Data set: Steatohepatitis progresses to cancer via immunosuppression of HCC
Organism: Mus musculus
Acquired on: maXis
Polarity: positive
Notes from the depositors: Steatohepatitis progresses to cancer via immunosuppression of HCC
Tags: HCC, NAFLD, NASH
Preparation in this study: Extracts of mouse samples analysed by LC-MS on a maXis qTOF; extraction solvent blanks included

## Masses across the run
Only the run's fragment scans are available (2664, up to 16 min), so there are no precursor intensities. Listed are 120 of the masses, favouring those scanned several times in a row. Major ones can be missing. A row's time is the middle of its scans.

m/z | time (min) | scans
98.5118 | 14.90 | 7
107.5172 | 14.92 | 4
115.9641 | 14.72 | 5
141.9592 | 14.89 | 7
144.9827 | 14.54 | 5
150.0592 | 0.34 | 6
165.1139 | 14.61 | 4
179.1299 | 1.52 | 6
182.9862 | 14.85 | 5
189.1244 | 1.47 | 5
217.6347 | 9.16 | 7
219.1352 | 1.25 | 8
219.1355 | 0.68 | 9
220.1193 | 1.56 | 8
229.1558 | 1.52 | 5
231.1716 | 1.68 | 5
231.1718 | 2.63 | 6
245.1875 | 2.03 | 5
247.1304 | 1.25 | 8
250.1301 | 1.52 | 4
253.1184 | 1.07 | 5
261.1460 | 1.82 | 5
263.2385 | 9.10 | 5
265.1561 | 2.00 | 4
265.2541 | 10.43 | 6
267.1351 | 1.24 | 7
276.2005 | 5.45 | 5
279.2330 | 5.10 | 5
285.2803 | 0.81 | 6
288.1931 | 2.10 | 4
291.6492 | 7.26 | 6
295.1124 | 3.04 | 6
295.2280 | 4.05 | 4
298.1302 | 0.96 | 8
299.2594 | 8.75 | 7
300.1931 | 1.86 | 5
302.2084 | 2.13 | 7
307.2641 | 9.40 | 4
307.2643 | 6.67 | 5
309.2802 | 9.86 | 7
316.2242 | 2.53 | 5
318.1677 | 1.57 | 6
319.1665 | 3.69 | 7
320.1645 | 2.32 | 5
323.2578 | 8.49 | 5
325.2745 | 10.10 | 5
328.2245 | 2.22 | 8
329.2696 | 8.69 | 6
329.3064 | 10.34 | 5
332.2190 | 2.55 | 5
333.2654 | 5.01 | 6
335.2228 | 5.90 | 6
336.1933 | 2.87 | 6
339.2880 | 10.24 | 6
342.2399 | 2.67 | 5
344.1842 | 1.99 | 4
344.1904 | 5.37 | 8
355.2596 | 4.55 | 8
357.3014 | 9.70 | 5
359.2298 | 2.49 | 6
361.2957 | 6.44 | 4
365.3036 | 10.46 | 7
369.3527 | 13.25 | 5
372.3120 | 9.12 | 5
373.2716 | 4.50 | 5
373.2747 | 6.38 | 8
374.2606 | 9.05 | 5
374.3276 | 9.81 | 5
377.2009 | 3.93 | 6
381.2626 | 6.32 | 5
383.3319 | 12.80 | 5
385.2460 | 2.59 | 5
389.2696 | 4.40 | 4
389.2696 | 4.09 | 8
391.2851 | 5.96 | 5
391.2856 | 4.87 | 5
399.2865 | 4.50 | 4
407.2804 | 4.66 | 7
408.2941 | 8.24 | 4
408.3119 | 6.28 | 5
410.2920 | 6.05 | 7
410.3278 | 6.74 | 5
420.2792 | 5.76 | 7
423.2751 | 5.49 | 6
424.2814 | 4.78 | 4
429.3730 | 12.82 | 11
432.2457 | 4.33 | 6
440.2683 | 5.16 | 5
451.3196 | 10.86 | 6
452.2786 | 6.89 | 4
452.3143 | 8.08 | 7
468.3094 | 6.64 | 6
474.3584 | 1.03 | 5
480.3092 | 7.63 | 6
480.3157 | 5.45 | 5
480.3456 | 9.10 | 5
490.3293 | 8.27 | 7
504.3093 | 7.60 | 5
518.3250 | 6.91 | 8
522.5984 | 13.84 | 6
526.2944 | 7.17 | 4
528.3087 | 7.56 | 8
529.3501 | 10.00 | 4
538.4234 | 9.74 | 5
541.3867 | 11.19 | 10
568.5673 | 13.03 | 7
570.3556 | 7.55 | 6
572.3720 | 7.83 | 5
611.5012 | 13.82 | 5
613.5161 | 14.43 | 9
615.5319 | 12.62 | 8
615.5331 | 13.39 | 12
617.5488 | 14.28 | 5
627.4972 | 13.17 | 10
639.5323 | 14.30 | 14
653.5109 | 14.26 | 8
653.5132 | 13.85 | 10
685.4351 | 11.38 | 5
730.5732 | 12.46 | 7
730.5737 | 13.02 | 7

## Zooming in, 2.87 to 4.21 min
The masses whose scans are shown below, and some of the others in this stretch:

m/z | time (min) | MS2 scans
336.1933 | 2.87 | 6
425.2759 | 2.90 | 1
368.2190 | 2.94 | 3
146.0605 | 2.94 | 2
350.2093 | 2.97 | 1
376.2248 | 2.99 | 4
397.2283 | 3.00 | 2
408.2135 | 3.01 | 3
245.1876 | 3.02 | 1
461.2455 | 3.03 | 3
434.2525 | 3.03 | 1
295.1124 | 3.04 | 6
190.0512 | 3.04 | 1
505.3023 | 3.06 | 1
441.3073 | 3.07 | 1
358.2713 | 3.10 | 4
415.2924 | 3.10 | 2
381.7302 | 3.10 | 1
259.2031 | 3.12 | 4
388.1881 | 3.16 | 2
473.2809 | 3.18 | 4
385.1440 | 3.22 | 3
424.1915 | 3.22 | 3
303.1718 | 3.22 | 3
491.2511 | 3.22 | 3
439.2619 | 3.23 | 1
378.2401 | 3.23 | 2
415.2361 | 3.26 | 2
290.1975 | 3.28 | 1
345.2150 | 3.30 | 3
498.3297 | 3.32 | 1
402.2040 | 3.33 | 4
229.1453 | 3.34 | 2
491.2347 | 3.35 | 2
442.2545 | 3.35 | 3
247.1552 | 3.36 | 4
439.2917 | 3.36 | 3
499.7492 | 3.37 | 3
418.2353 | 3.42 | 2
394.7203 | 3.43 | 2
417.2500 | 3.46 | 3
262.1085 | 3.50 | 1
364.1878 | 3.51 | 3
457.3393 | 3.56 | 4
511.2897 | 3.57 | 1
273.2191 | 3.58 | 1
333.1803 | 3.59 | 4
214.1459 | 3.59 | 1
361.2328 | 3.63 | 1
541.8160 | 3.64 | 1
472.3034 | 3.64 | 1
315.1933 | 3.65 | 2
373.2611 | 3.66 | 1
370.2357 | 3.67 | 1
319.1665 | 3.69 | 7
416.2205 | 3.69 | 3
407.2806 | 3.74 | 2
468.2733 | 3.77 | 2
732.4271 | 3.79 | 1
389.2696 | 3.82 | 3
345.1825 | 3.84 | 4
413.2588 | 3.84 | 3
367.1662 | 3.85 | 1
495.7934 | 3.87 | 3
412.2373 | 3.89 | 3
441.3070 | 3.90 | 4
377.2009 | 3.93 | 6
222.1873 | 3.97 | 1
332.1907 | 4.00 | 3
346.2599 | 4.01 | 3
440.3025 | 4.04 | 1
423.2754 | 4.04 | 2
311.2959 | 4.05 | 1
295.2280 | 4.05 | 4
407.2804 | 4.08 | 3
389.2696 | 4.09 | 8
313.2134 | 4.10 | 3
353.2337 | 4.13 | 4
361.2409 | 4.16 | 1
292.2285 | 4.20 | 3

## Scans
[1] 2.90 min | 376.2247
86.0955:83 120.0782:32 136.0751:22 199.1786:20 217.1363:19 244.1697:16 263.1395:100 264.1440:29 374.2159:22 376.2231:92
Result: Ion formula probably C20H30N3O4+.
Structure candidates for C20H29N3O4 [M+H]+, most likely first:
Ile-Pro-Phe, CCC(C)C(N)C(=O)N1CCCC1C(=O)NC(Cc1ccccc1)C(=O)O, p=31%
Leu-Pro-Phe, CC(C)CC(N)C(=O)N1CCCC1C(=O)NC(Cc1ccccc1)C(=O)O, p=18%
other, p=51%
Peaks:
m/z 86.0955 C5H12N+
m/z 136.0751 C8H10NO+
m/z 244.1697 C16H22NO+
m/z 263.1395 C14H19N2O3+
m/z 376.2231 C20H30N3O4+ (precursor)

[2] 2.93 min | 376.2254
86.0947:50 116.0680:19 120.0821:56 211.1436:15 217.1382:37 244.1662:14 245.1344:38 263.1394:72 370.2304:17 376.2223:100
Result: C20H30N3O4+; most likely C20H29N3O4 as [M+H]+. No structure assigned. A better scan would help confirm this.
Structure candidates for C20H29N3O4 [M+H]+, most likely first:
Ile-Phe-Pro, CCC(C)C(N)C(=O)NC(Cc1ccccc1)C(=O)N1CCCC1C(=O)O, p=15%
Leu-Phe-Pro, CC(C)CC(N)C(=O)NC(Cc1ccccc1)C(=O)N1CCCC1C(=O)O, p=13%
Phe-Ile-Pro, CCC(C)C(NC(=O)C(N)Cc1ccccc1)C(=O)N1CCCC1C(=O)O, p=6%
Phe-Leu-Pro, CC(C)CC(NC(=O)C(N)Cc1ccccc1)C(=O)N1CCCC1C(=O)O, p=6%
other, p=60%
Peaks:
m/z 120.0821 C8H10N+
m/z 211.1436 C11H19N2O2+
m/z 244.1662 C11H22N3O3+
m/z 245.1344 C19H17+
m/z 263.1394 C14H19N2O3+
m/z 376.2223 C20H30N3O4+ (precursor)

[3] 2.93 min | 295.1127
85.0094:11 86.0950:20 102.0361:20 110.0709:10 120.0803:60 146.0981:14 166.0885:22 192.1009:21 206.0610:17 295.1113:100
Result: C14H19N2O3S+; most likely C14H18N2O3S as [M+H]+. No structure assigned.
Structure candidates for C14H18N2O3S [M+H]+, most likely first:
CC1NC(C(=O)NC(Cc2ccccc2)C(=O)O)CS1, p=47%
other, p=53%
Peaks:
m/z 85.0094 C4H5S+
m/z 102.0361 C4H8NS+
m/z 120.0803 C8H10N+
m/z 146.0981 C10H12N+
m/z 192.1009 C11H14NO2+
m/z 295.1113 C14H19N2O3S+ (precursor)

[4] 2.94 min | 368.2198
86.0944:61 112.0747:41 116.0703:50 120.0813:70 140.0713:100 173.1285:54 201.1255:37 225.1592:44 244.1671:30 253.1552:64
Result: Ion formula probably C18H30N3O5+.
Peaks:
m/z 112.0747 C6H10NO+
m/z 116.0703 C5H10NO2+
m/z 120.0813 C8H10N+
m/z 140.0713 C7H10NO2+
m/z 173.1285 C8H17N2O2+
m/z 201.1255 C9H17N2O3+
m/z 225.1592 C12H21N2O2+
m/z 244.1671 C11H22N3O3+
m/z 253.1552 C13H21N2O3+

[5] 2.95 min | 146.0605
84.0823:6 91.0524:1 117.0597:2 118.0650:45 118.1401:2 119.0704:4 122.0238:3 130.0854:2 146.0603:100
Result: Composition C9H8NO+; not identified further. Class: Indoles and derivatives. A better scan would help confirm this.
Peaks:
m/z 118.0650 C8H8N+
m/z 146.0603 C9H8NO+ (precursor)

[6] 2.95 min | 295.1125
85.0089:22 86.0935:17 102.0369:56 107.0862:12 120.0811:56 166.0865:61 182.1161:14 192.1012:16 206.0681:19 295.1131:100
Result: C14H19N2O3S+; most likely C14H18N2O3S as [M+H]+. No structure assigned. Class: Carboxylic acids and derivatives. A better scan would help confirm this.
Peaks:
m/z 102.0369 C4H8NS+
m/z 107.0862 C8H11+
m/z 120.0811 C8H10N+
m/z 166.0865 C9H12NO2+
m/z 192.1012 C11H14NO2+
m/z 295.1131 C14H19N2O3S+ (precursor)

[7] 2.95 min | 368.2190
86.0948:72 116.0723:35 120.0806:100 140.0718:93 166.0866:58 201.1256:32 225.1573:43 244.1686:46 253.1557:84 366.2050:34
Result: Ion formula probably C18H30N3O5+.
Peaks:
m/z 116.0723 C5H10NO2+
m/z 120.0806 C8H10N+
m/z 140.0718 C7H10NO2+
m/z 166.0866 C9H12NO2+
m/z 201.1256 C9H17N2O3+
m/z 244.1686 C16H22NO+
m/z 253.1557 C13H21N2O3+

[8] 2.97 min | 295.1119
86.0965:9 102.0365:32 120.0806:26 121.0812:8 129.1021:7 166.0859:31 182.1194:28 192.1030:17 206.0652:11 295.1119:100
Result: C14H19N2O3S+; most likely C14H18N2O3S as [M+H]+. No structure assigned.
Structure candidates for C14H18N2O3S [M+H]+, most likely first:
CC1NC(C(=O)NC(Cc2ccccc2)C(=O)O)CS1, p=47%
other, p=53%
Peaks:
m/z 86.0965 C5H12N+
m/z 102.0365 C4H8NS+
m/z 120.0806 C8H10N+
m/z 129.1021 C6H13N2O+
m/z 166.0859 C9H12NO2+
m/z 182.1194 C10H16NO2+
m/z 192.1030 C11H14NO2+
m/z 206.0652 C11H12NOS+
m/z 295.1119 C14H19N2O3S+ (precursor)

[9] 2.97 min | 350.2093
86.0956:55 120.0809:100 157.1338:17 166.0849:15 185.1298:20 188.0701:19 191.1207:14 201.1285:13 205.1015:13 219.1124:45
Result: C18H28N3O4+; most likely C18H27N3O4 as [M+H]+. No structure assigned.
Structure candidates for C18H27N3O4 [M+H]+, most likely first:
Leu-Ala-Phe, CC(C)CC(N)C(=O)NC(C)C(=O)NC(Cc1ccccc1)C(=O)O, p=16%
Ala-Leu-Phe, CC(C)CC(NC(=O)C(C)N)C(=O)NC(Cc1ccccc1)C(=O)O, p=12%
Ala-Phe-Leu, CC(C)CC(NC(=O)C(Cc1ccccc1)NC(=O)C(C)N)C(=O)O, p=5%
Ala-Phe-Ile, CCC(C)C(NC(=O)C(Cc1ccccc1)NC(=O)C(C)N)C(=O)O, p=4%
Ile-Ala-Phe, CCC(C)C(N)C(=O)NC(C)C(=O)NC(Cc1ccccc1)C(=O)O, p=3%
other, p=60%
Peaks:
m/z 86.0956 C5H12N+
m/z 120.0809 C8H10N+
m/z 157.1338 C8H17N2O+
m/z 185.1298 C9H17N2O2+
m/z 188.0701 C11H10NO2+
m/z 201.1285 C14H17O+
m/z 205.1015 C16H13+
m/z 219.1124 C12H15N2O2+

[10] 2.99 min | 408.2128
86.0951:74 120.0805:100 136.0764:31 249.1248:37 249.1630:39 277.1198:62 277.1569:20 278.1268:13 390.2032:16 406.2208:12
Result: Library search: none. Formula: undetermined. Losses from the precursor: H2O to 390.2032.

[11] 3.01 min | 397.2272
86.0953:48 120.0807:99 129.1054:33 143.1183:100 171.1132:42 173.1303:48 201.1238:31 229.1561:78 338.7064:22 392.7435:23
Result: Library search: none. Formula: undetermined. Low-mass fragments fit 86.0953 C5H12N+.

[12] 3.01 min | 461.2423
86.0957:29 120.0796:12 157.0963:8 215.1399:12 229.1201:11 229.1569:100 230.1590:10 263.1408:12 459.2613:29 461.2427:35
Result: C20H37N4O6S+; most likely C20H36N4O6S as [M+H]+. No structure assigned.
Structure candidates for C20H36N4O6S [M+H]+, most likely first:
CCC(C)C(NC(=O)C1CCCN1C(=O)C(CCSC)NC(=O)C(N)C(C)O)C(=O)O (in silico), p=8%
CSCCC(NC(=O)C(N)C(C)O)C(=O)N1CCCC1C(=O)NC(CC(C)C)C(=O)O (in silico), p=3%
other, p=89%
Peaks:
m/z 86.0957 C5H12N+
m/z 157.0963 C7H13N2O2+
m/z 215.1399 C10H19N2O3+
m/z 229.1201 C10H17N2O4+
m/z 229.1569 C11H21N2O3+
m/z 461.2427 C20H37N4O6S+ (precursor)

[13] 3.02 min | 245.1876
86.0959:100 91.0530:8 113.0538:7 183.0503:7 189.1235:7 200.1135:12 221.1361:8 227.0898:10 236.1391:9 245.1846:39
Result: C12H25N2O3+; most likely C12H24N2O3 as [M+H]+. No structure assigned. A better scan would help confirm this.
Structure candidates for C12H24N2O3 [M+H]+, most likely first:
Leucylleucine, CC(C)CC(N)C(=O)NC(CC(C)C)C(=O)O, p=22%
H-Leu-Ile-OH, CCC(C)C(NC(=O)C(N)CC(C)C)C(=O)O, p=8%
H-Ile-Leu-OH, CCC(C)C(N)C(=O)NC(CC(C)C)C(=O)O, p=5%
other, p=65%
Peaks:
m/z 86.0959 C5H12N+
m/z 189.1235 C8H17N2O3+
m/z 245.1846 C12H25N2O3+ (precursor)

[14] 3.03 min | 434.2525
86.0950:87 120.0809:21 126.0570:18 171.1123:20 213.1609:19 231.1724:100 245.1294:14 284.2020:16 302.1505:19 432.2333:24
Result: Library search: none. Formula: undetermined. Losses from the precursor: C8H13NO5 to 231.1724.

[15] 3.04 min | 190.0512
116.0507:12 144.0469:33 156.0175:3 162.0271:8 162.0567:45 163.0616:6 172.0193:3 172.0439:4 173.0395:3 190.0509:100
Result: C10H8NO3+; most likely C10H7NO3 as [M+H]+. No structure assigned. A better scan would help confirm this.
Structure candidates for C10H7NO3 [M+H]+, most likely first:
Kynurenic acid, O=C(O)c1cc(=O)c2ccccc2[nH]1, p=28%
8-hydroxy-2-quinolinecarboxylic acid, O=C(O)c1ccc2cccc(O)c2n1, p=8%
other, p=64%
Peaks:
m/z 116.0507 C8H6N+
m/z 162.0567 C9H8NO2+
m/z 190.0509 C10H8NO3+ (precursor)

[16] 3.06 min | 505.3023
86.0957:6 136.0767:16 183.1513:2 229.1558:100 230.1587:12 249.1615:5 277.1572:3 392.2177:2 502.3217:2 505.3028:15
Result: [M+H]+ of C26H40N4O6; a weak lead is CCC(C)C(NC(=O)C1CCCN1C(=O)C(NC(=O)C(N)Cc1ccc(O)cc1)C(C)CC)C(=O)O or something close to it.
Structure candidates for C26H40N4O6 [M+H]+, most likely first:
CCC(C)C(NC(=O)C1CCCN1C(=O)C(NC(=O)C(N)Cc1ccc(O)cc1)C(C)CC)C(=O)O, p=38%
CCC(C)C(NC(=O)C1CCCN1C(=O)C(CC(C)C)NC(=O)C(N)Cc1ccc(O)cc1)C(=O)O (in silico), p=3%
CCC(C)C(NC(=O)C(N)Cc1ccc(O)cc1)C(=O)N1CCCC1C(=O)NC(CC(C)C)C(=O)O (in silico), p=3%
other, p=56%
Peaks:
m/z 86.0957 C5H12N+
m/z 136.0767 C8H10NO+
m/z 229.1558 C11H21N2O3+
m/z 249.1615 C14H21N2O2+
m/z 505.3028 C26H41N4O6+ (precursor)

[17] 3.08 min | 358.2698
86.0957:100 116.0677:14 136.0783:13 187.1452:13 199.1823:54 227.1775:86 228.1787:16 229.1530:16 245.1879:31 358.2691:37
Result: Ion formula probably C18H36N3O4+.
Structure candidates for C18H35N3O4 [M+H]+, most likely first:
Leu-leu-leu, CC(C)CC(N)C(=O)NC(CC(C)C)C(=O)NC(CC(C)C)C(=O)O, p=14%
Ile-Ile-Ile, CCC(C)C(N)C(=O)NC(C(=O)NC(C(=O)O)C(C)CC)C(C)CC, p=9%
Leu-Ile-Ile, CCC(C)C(NC(=O)C(NC(=O)C(N)CC(C)C)C(C)CC)C(=O)O, p=5%
Ile-Leu-Leu, CCC(C)C(N)C(=O)NC(CC(C)C)C(=O)NC(CC(C)C)C(=O)O, p=5%
Leu-Leu-Ile, CCC(C)C(NC(=O)C(CC(C)C)NC(=O)C(N)CC(C)C)C(=O)O, p=4%
other, p=63%
Peaks:
m/z 86.0957 C5H12N+
m/z 187.1452 C9H19N2O2+
m/z 199.1823 C11H23N2O+
m/z 227.1775 C12H23N2O2+
m/z 245.1879 C12H25N2O3+
m/z 358.2691 C18H36N3O4+ (precursor)

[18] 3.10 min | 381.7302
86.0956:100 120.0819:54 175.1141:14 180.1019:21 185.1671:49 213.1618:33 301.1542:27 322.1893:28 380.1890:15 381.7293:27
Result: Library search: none. Formula: undetermined. Low-mass fragments fit 120.0819 C8H10N+, 86.0956 C5H12N+.

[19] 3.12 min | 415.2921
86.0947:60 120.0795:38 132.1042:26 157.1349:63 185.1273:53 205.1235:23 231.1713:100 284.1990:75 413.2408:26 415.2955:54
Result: C20H39N4O5+; most likely C20H38N4O5 as [M+H]+. No structure assigned.
Peaks:
m/z 157.1349 C8H17N2O+
m/z 185.1273 C9H17N2O2+
m/z 205.1235 C13H17O2+
m/z 231.1713 C11H23N2O3+
m/z 284.1990 C14H26N3O3+
m/z 415.2955 C20H39N4O5+ (precursor)

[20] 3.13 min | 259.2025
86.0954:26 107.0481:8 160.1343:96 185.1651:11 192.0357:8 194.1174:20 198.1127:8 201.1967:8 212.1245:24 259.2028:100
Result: C13H27N2O3+; most likely C13H26N2O3 as [M+H]+. No structure assigned. Class: Carboxylic acids and derivatives. A better scan would help confirm this.
Peaks:
m/z 86.0954 C5H12N+
m/z 107.0481 C7H7O+
m/z 160.1343 C8H18NO2+
m/z 185.1651 C10H21N2O+
m/z 201.1967 C11H25N2O+
m/z 259.2028 C13H27N2O3+ (precursor)

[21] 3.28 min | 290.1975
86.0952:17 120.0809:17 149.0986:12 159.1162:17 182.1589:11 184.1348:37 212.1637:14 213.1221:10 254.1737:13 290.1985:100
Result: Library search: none. Ranked ion formulas (unconfirmed): C14H28NO5+ 0.36. Low-mass fragments fit 86.0952 C5H12N+.

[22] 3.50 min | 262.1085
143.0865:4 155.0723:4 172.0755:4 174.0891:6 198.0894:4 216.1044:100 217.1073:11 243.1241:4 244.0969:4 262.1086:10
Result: C14H16NO4+; most likely C14H15NO4 as [M+H]+. No structure assigned.
Peaks:
m/z 172.0755 C11H10NO+
m/z 216.1044 C13H14NO2+
m/z 262.1086 C14H16NO4+ (precursor)

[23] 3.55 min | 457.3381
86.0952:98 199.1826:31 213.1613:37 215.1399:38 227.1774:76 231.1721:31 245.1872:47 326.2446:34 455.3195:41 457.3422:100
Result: C23H45N4O5+; most likely C23H44N4O5 as [M+H]+. No structure assigned.
Peaks:
m/z 86.0952 C5H12N+
m/z 199.1826 C11H23N2O+
m/z 213.1613 C11H21N2O2+
m/z 215.1399 C10H19N2O3+
m/z 227.1774 C12H23N2O2+
m/z 231.1721 C11H23N2O3+
m/z 245.1872 C12H25N2O3+
m/z 326.2446 C17H32N3O3+
m/z 457.3422 C23H45N4O5+ (precursor)

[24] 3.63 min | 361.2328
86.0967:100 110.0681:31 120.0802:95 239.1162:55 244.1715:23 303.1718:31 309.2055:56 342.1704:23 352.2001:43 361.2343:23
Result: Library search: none. Formula: undetermined. Low-mass fragments fit 86.0967 C5H12N+.

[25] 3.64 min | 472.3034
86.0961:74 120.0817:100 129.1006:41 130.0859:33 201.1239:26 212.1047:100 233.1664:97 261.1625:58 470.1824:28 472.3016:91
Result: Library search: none. Formula: undetermined. Low-mass fragments fit 120.0817 C8H10N+, 86.0961 C5H12N+.

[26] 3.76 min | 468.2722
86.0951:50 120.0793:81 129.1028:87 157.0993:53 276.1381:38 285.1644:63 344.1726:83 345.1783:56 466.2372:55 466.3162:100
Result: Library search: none. Formula: undetermined.

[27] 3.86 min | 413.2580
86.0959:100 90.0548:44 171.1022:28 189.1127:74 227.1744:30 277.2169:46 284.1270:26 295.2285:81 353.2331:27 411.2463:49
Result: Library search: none. Formula: undetermined. Low-mass fragments fit 90.0548 C3H8NO2+, 86.0959 C5H12N+.

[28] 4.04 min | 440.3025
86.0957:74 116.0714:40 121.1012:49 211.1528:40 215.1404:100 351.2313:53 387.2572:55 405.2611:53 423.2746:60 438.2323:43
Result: Ion formula probably C24H42NO6+. Another ion of the same compound would help confirm this.

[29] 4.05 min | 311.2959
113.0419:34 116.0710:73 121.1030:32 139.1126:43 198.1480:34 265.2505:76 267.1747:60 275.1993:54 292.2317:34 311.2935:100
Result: Ion formula probably C20H39O2+.

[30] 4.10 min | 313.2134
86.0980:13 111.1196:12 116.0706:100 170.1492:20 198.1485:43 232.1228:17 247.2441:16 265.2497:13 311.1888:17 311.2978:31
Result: Ion formula probably C16H29N2O4+.
Peaks:
m/z 86.0980 C5H12N+
m/z 116.0706 C5H10NO2+
m/z 198.1485 C11H20NO2+

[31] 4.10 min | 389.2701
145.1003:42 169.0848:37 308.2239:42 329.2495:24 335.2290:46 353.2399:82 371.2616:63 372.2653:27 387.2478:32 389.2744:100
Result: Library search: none. Formula: undetermined. Losses from the precursor: H2O to 371.2616, C2H4O2 to 329.2495.

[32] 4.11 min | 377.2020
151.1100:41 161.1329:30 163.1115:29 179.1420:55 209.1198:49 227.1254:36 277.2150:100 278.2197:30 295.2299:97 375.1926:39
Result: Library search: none. Formula: undetermined. Low-mass fragments fit 161.1329 C12H17+.

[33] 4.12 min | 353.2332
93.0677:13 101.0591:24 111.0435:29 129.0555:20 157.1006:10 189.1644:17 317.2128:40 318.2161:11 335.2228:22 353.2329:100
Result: Composition C20H33O5+; not identified further.
Peaks:
m/z 101.0591 C5H9O2+
m/z 111.0435 C6H7O2+
m/z 129.0555 C6H9O3+
m/z 157.1006 C12H13+
m/z 189.1644 C14H21+
m/z 317.2128 C20H29O3+
m/z 335.2228 C20H31O4+
m/z 353.2329 C20H33O5+ (precursor)

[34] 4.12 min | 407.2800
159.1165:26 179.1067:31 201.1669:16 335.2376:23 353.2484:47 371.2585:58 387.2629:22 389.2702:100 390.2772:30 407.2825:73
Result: C24H39O5+; most likely C24H38O5 as [M+H]+. No structure assigned.
Peaks:
m/z 159.1165 C12H15+
m/z 179.1067 C11H15O2+
m/z 335.2376 C24H31O+
m/z 353.2484 C24H33O2+
m/z 371.2585 C24H35O3+
m/z 389.2702 C24H37O4+

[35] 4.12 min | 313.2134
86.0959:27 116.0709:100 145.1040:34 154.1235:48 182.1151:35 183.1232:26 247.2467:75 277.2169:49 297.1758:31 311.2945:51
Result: Composition C16H29N2O4+; not identified further. A better scan would help confirm this. Some main peaks are unassigned, so the spectrum may be mixed.

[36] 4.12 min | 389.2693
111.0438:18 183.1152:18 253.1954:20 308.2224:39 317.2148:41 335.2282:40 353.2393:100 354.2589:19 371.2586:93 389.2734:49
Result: Appears at about the same time as scan 34, and the two masses fit one molecule, C24H38O5, as [M+H]+ there and [M+H-H2O]+ here. That would make the ion C24H37O4+.

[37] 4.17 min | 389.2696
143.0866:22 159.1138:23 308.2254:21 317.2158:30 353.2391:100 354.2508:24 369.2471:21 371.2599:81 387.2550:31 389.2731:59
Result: Appears at about the same time as scan 34, and the two masses fit one molecule, C24H38O5, as [M+H]+ there and [M+H-H2O]+ here. That would make the ion C24H37O4+.

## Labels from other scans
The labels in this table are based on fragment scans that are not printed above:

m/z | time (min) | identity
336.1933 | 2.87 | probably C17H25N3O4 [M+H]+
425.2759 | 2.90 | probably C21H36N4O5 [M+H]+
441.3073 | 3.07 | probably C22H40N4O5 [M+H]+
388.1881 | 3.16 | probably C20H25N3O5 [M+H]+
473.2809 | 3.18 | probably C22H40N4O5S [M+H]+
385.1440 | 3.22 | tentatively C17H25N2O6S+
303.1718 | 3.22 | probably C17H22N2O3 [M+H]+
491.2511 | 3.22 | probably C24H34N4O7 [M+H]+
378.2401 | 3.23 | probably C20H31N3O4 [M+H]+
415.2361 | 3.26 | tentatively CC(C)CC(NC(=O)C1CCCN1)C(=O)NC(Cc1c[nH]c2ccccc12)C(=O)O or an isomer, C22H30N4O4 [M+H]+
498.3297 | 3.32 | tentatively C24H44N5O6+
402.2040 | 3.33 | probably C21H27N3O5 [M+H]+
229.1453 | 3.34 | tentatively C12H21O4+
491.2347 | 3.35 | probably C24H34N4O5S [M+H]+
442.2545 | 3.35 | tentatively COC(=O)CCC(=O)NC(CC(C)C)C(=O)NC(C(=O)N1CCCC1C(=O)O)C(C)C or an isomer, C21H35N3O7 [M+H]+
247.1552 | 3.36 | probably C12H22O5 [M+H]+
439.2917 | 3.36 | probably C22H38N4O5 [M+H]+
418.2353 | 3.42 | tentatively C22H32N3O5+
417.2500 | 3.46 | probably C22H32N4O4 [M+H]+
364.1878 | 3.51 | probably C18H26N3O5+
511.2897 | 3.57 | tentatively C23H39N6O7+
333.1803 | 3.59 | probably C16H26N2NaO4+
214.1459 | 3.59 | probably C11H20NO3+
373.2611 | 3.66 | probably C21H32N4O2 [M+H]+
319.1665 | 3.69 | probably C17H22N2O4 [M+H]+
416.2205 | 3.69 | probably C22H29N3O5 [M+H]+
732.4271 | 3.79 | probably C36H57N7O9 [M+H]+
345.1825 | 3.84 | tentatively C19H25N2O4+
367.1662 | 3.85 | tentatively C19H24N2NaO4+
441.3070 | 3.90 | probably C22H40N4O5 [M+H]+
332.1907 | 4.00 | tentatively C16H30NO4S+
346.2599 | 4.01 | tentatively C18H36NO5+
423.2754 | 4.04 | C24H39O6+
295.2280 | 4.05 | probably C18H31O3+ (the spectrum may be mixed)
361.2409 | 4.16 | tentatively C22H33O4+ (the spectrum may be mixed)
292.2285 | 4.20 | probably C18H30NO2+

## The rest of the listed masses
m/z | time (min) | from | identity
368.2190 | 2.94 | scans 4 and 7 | tentatively C18H30N3O5+
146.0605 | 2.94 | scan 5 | probably C9H8NO+
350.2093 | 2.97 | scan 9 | probably C18H27N3O4 [M+H]+
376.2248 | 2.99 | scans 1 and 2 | probably C20H29N3O4 [M+H]+
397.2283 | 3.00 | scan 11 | no label
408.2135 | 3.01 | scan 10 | no label
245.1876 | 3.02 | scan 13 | probably C12H24N2O3 [M+H]+
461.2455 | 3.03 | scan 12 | probably C20H36N4O6S [M+H]+
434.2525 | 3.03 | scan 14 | no label
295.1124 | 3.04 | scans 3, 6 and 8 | probably C14H18N2O3S [M+H]+
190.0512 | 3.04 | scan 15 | probably C10H7NO3 [M+H]+
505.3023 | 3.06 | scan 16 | tentatively CCC(C)C(NC(=O)C1CCCN1C(=O)C(NC(=O)C(N)Cc1ccc(O)cc1)C(C)CC)C(=O)O or an isomer, C26H40N4O6 [M+H]+
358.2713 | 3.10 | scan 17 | tentatively C18H36N3O4+
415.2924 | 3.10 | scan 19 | probably C20H38N4O5 [M+H]+
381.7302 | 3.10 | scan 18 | no label
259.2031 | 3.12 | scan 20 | probably C13H26N2O3 [M+H]+
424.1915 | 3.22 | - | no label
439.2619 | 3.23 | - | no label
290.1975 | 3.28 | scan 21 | no label
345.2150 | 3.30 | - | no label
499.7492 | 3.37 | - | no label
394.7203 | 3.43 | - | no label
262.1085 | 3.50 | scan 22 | probably C14H15NO4 [M+H]+
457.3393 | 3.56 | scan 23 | probably C23H44N4O5 [M+H]+
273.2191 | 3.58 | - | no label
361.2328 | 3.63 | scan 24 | no label
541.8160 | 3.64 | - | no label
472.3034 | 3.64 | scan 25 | no label
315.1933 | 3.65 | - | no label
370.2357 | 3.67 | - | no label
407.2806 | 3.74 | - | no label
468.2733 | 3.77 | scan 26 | no label
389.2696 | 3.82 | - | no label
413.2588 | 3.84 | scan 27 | no label
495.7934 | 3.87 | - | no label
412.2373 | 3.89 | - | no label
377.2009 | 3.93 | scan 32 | no label
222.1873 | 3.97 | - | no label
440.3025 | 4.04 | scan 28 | tentatively C24H42NO6+
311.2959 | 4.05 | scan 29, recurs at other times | tentatively C20H39O2+ (perhaps background, or a peak's tail)
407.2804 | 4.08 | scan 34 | probably C24H38O5 [M+H]+
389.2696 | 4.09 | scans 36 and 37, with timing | probably [M+H-H2O]+ of the molecule that gives 407.2804 (C24H38O5)
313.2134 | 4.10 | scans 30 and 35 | tentatively C16H29N2O4+
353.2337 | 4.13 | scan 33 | C20H33O5+

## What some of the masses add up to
- At 4.08 min, 2 masses probably come from one molecule, C24H38O5: 407.2804 [M+H]+ and 389.2696 [M+H-H2O]+.